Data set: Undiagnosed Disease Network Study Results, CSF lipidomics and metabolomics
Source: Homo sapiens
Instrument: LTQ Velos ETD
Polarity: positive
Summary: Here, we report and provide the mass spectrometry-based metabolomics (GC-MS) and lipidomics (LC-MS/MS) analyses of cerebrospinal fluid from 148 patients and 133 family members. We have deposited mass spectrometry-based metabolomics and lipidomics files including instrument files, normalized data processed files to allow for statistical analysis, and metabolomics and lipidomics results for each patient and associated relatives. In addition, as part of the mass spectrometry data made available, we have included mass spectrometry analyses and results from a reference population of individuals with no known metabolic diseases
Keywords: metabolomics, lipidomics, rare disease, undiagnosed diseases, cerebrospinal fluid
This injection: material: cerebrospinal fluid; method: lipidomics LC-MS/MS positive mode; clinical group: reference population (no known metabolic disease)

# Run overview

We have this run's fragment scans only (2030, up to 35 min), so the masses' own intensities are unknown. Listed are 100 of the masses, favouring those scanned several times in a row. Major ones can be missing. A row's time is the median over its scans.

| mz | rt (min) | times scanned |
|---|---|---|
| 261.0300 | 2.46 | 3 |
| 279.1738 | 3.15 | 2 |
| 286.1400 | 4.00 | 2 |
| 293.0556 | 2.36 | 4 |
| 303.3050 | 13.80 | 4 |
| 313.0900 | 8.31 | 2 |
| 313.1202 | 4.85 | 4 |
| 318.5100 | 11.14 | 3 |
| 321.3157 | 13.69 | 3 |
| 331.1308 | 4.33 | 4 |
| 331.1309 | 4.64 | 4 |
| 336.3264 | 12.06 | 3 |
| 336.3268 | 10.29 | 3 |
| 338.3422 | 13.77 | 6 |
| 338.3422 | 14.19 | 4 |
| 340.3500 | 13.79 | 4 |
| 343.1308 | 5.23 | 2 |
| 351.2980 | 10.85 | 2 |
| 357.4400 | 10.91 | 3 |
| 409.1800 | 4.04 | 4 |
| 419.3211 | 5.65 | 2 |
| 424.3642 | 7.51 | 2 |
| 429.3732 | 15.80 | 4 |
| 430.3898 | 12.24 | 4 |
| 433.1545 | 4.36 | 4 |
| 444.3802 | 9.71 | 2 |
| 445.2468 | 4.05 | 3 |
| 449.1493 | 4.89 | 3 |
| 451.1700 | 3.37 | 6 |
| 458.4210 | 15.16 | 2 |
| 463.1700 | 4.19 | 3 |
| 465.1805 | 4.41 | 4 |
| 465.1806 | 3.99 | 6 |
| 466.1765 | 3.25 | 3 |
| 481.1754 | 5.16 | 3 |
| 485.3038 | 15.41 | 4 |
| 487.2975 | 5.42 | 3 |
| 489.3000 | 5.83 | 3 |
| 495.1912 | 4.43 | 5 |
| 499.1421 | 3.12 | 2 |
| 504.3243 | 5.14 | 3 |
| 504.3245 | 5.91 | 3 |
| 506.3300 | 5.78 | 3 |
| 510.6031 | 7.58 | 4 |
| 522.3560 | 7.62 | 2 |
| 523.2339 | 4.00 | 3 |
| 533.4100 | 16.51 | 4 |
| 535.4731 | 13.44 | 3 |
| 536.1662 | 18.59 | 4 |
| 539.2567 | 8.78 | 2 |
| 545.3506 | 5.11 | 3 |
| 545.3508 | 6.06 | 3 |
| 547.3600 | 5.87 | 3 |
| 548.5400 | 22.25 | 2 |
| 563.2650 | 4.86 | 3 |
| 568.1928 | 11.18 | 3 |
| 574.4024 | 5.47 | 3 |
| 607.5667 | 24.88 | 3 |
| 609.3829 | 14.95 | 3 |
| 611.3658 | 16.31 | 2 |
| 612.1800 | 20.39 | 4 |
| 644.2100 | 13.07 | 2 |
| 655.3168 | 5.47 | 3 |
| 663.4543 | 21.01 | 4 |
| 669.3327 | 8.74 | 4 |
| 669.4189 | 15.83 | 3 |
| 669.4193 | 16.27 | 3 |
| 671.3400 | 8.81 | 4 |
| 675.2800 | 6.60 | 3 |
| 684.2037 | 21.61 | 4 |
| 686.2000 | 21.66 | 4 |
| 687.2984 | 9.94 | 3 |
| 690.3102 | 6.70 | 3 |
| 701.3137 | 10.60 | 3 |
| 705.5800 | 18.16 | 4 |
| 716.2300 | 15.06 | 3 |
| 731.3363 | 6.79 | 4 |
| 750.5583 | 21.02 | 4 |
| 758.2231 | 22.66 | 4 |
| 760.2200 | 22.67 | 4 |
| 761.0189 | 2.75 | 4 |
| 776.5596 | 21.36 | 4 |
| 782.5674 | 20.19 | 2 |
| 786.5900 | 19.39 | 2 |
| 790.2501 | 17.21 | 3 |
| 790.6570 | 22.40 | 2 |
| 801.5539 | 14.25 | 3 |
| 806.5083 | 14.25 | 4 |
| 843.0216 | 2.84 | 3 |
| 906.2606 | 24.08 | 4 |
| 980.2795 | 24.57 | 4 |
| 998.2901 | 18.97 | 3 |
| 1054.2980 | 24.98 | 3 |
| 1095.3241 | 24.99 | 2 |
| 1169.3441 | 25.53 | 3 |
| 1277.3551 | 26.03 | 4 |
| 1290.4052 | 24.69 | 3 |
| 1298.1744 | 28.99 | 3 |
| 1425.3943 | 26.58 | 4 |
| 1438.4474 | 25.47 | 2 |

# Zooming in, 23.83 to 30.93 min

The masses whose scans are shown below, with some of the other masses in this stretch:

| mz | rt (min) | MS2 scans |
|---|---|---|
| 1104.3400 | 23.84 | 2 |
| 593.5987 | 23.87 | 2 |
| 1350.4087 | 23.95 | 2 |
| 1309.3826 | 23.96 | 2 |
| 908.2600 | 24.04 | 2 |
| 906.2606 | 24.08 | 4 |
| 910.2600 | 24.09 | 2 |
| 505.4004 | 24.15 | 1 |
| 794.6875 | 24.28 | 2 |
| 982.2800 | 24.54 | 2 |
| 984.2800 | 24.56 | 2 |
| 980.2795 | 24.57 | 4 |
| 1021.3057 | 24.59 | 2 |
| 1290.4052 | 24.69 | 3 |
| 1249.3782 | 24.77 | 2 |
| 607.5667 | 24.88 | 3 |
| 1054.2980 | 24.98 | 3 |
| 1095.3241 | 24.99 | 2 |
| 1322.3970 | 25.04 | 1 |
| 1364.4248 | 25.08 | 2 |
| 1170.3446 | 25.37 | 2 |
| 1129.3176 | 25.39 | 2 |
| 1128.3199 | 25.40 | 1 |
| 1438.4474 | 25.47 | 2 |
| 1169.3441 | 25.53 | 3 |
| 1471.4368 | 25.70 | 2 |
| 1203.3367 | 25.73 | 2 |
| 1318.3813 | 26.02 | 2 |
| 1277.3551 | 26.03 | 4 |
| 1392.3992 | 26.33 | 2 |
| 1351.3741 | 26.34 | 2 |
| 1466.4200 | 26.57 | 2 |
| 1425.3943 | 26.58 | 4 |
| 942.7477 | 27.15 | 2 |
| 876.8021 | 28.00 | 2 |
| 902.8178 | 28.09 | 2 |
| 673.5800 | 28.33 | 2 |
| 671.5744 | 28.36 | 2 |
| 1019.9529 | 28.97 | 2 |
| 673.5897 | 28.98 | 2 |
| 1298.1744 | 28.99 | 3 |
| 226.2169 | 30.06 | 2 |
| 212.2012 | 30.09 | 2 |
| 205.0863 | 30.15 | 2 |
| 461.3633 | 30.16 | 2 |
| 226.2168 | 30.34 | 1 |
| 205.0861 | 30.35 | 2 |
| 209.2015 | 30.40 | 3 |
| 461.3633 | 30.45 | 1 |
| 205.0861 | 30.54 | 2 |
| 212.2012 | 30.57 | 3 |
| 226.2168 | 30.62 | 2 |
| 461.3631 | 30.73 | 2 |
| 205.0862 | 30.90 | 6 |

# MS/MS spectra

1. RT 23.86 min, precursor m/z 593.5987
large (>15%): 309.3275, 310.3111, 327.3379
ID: [M+H]+ of C38H76N2O2; probably CCCCCCCCCCCCCCCCCC(=O)NCCNC(=O)CCCCCCCCCCCCCCCCC or a near isomer. Confidence 0.75. Likely class: Fatty Acyls.
Assigned peaks: 327.3379: C20H43N2O+ | 310.3111: C20H40NO+ | 309.3275: C20H41N2+

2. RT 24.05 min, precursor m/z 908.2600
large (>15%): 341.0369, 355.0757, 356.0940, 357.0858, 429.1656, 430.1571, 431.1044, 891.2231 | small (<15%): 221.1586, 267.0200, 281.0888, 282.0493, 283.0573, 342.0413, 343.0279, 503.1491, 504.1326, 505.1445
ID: Reads as siloxane background ion. This scan alone may not settle the call. Confidence 0.93.

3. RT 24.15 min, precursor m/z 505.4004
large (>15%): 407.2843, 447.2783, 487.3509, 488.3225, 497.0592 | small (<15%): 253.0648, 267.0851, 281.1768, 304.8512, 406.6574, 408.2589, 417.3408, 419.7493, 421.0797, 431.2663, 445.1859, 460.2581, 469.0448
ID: Best ion formula, uncertain: C30H53N2O4+. This scan alone may not settle the call. Much of the strong signal is not assigned to this ion.

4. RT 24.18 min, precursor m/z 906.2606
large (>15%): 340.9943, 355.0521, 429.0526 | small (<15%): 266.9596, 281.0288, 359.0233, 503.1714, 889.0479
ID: Reads as siloxane background ion. This scan alone may not settle the call. Confidence 0.93.

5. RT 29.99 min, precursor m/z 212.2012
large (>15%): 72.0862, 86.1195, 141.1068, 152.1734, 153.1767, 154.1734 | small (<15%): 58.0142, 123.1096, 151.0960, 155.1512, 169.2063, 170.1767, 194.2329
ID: Best ion formula, uncertain: C13H26NO+. Much of the strong signal is not assigned to this ion.

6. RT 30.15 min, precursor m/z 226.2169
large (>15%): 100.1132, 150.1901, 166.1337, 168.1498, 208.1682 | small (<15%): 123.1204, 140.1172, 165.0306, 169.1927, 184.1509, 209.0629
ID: Best ion formula, uncertain: C14H28NO+. This scan alone may not settle the call.

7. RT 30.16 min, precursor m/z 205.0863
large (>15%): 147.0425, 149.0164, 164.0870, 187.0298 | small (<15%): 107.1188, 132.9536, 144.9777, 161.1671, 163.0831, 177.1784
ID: Best ion formula, uncertain: C12H13O3+. This scan alone may not settle the call. Much of the strong signal is not assigned to this ion.

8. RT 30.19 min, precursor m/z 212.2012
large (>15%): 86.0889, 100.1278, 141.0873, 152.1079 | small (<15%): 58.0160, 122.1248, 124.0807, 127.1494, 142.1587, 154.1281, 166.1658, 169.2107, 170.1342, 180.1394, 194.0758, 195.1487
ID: Best ion formula, uncertain: C13H26NO+. This scan alone may not settle the call. Much of the strong signal is not assigned to this ion.

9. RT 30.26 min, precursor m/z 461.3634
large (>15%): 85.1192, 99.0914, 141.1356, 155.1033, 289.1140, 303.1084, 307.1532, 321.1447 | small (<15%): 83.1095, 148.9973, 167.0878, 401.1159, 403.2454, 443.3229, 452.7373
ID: Best ion formula, uncertain: C29H49O4+. This ion alone may not settle the call. Much of the strong signal is not assigned to this ion.

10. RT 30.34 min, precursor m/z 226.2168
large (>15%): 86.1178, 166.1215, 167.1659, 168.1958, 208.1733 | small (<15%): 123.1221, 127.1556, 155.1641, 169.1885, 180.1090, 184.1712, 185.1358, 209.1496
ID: Best ion formula, uncertain: C14H28NO+. This scan alone may not settle the call.

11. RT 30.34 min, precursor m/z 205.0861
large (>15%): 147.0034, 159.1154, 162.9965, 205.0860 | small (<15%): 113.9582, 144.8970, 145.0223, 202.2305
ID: Ion formula C12H13O3+; adduct and structure open. This scan alone may not settle the call.

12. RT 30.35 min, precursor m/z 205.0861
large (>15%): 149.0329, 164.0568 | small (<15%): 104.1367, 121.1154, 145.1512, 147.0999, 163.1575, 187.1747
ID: Ion formula C12H13O3+; adduct and structure open. This scan alone may not settle the call. Much of the strong signal is not assigned to this ion.

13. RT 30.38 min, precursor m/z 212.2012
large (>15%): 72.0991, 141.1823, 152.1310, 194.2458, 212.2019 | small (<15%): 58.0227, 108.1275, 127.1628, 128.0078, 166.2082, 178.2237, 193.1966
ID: Best ion formula, uncertain: C13H26NO+. This scan alone may not settle the call. Much of the strong signal is not assigned to this ion.

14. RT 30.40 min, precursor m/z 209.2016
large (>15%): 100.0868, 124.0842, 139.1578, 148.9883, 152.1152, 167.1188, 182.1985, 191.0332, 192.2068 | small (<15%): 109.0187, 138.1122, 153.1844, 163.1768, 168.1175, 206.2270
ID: Ion formula C13H25N2+; adduct and structure open. This scan alone may not settle the call.

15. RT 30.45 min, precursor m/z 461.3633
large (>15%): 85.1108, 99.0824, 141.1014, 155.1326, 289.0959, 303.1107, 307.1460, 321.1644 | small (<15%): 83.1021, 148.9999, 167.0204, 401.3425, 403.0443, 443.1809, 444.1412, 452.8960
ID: Best ion formula, uncertain: C29H49O4+. This ion alone may not settle the call. Much of the strong signal is not assigned to this ion.

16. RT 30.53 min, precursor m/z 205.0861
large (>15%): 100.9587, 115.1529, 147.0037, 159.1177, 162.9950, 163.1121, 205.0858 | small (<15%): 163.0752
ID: Best ion formula, uncertain: C12H13O3+. This scan alone may not settle the call.

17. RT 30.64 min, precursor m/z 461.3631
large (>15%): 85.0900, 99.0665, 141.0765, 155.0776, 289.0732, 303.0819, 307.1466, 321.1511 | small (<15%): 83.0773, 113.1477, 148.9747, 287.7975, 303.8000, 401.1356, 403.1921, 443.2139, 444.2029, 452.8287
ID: Best ion formula, uncertain: C29H49O4+. This ion alone may not settle the call. Much of the strong signal is not assigned to this ion.

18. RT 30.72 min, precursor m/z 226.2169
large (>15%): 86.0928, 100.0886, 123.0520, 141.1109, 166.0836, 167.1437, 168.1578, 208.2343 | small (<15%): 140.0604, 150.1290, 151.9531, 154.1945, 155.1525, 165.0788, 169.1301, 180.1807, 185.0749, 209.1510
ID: Best ion formula, uncertain: C14H28NO+. This scan alone may not settle the call.

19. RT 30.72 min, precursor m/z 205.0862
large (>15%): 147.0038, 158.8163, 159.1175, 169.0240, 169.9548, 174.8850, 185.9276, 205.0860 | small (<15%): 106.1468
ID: Ion formula C12H13O3+; adduct and structure open. This scan alone may not settle the call.

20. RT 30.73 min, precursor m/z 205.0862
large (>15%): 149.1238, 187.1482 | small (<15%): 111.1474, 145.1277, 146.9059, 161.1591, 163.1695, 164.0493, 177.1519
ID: Ion formula C12H13O3+; adduct and structure open. This scan alone may not settle the call. Much of the strong signal is not assigned to this ion.

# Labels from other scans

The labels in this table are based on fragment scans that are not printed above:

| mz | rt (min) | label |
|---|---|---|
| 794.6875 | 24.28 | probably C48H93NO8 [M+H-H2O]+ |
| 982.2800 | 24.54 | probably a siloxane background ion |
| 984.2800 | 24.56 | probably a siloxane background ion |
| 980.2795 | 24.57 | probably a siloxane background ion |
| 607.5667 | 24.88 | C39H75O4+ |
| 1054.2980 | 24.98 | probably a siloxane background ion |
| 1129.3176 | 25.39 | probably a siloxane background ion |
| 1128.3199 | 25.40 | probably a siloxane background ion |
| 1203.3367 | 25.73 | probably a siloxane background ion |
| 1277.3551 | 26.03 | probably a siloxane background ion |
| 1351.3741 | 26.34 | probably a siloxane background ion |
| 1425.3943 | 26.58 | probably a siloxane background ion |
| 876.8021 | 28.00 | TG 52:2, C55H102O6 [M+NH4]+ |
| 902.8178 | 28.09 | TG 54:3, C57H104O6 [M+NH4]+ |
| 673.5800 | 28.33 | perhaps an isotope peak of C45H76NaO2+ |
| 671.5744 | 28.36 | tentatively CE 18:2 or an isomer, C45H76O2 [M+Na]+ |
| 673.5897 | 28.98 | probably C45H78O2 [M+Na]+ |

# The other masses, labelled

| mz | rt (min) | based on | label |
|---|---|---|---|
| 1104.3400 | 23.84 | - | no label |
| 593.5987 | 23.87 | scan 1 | likely CCCCCCCCCCCCCCCCCC(=O)NCCNC(=O)CCCCCCCCCCCCCCCCC or an isomer, C38H76N2O2 [M+H]+, usually a lab contaminant |
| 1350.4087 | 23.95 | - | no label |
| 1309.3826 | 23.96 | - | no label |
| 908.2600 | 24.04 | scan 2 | probably a siloxane background ion |
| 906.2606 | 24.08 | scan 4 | probably a siloxane background ion |
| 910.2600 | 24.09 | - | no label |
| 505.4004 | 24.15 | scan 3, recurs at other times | tentatively C30H53N2O4+ (the spectrum may be mixed) (perhaps background, or a peak's tail) |
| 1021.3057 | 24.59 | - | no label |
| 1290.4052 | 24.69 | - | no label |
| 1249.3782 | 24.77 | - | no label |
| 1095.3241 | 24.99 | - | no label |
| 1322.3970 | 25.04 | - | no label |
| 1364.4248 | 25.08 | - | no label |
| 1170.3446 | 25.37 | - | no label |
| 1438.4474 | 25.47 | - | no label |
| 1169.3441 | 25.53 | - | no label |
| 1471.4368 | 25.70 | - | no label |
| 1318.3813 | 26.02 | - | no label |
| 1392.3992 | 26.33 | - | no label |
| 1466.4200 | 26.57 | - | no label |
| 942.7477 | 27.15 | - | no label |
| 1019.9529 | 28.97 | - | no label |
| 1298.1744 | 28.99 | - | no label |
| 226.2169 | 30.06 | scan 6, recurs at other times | tentatively C14H28NO+ (perhaps background, or a peak's tail) |
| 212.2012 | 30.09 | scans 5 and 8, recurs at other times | tentatively C13H26NO+ (the spectrum may be mixed) (perhaps background, or a peak's tail) |
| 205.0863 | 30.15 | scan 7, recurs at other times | tentatively C12H13O3+ (the spectrum may be mixed) (perhaps background, or a peak's tail) |
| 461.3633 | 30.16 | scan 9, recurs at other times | tentatively C29H49O4+ (the spectrum may be mixed) (perhaps background, or a peak's tail) |
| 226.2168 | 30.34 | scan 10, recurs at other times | tentatively C14H28NO+ (perhaps background, or a peak's tail) |
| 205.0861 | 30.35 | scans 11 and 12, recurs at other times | probably C12H13O3+ (perhaps background, or a peak's tail) |
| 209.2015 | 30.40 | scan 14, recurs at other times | probably C13H25N2+ (perhaps background, or a peak's tail) |
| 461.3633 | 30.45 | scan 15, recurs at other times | tentatively C29H49O4+ (the spectrum may be mixed) (perhaps background, or a peak's tail) |
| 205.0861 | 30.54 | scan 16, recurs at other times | tentatively C12H13O3+ (perhaps background, or a peak's tail) |
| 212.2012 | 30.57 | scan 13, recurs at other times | tentatively C13H26NO+ (the spectrum may be mixed) (perhaps background, or a peak's tail) |
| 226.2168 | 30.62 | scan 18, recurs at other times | tentatively C14H28NO+ (perhaps background, or a peak's tail) |
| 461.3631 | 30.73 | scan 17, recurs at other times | tentatively C29H49O4+ (the spectrum may be mixed) (perhaps background, or a peak's tail) |
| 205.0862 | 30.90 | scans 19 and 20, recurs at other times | probably C12H13O3+ (perhaps background, or a peak's tail) |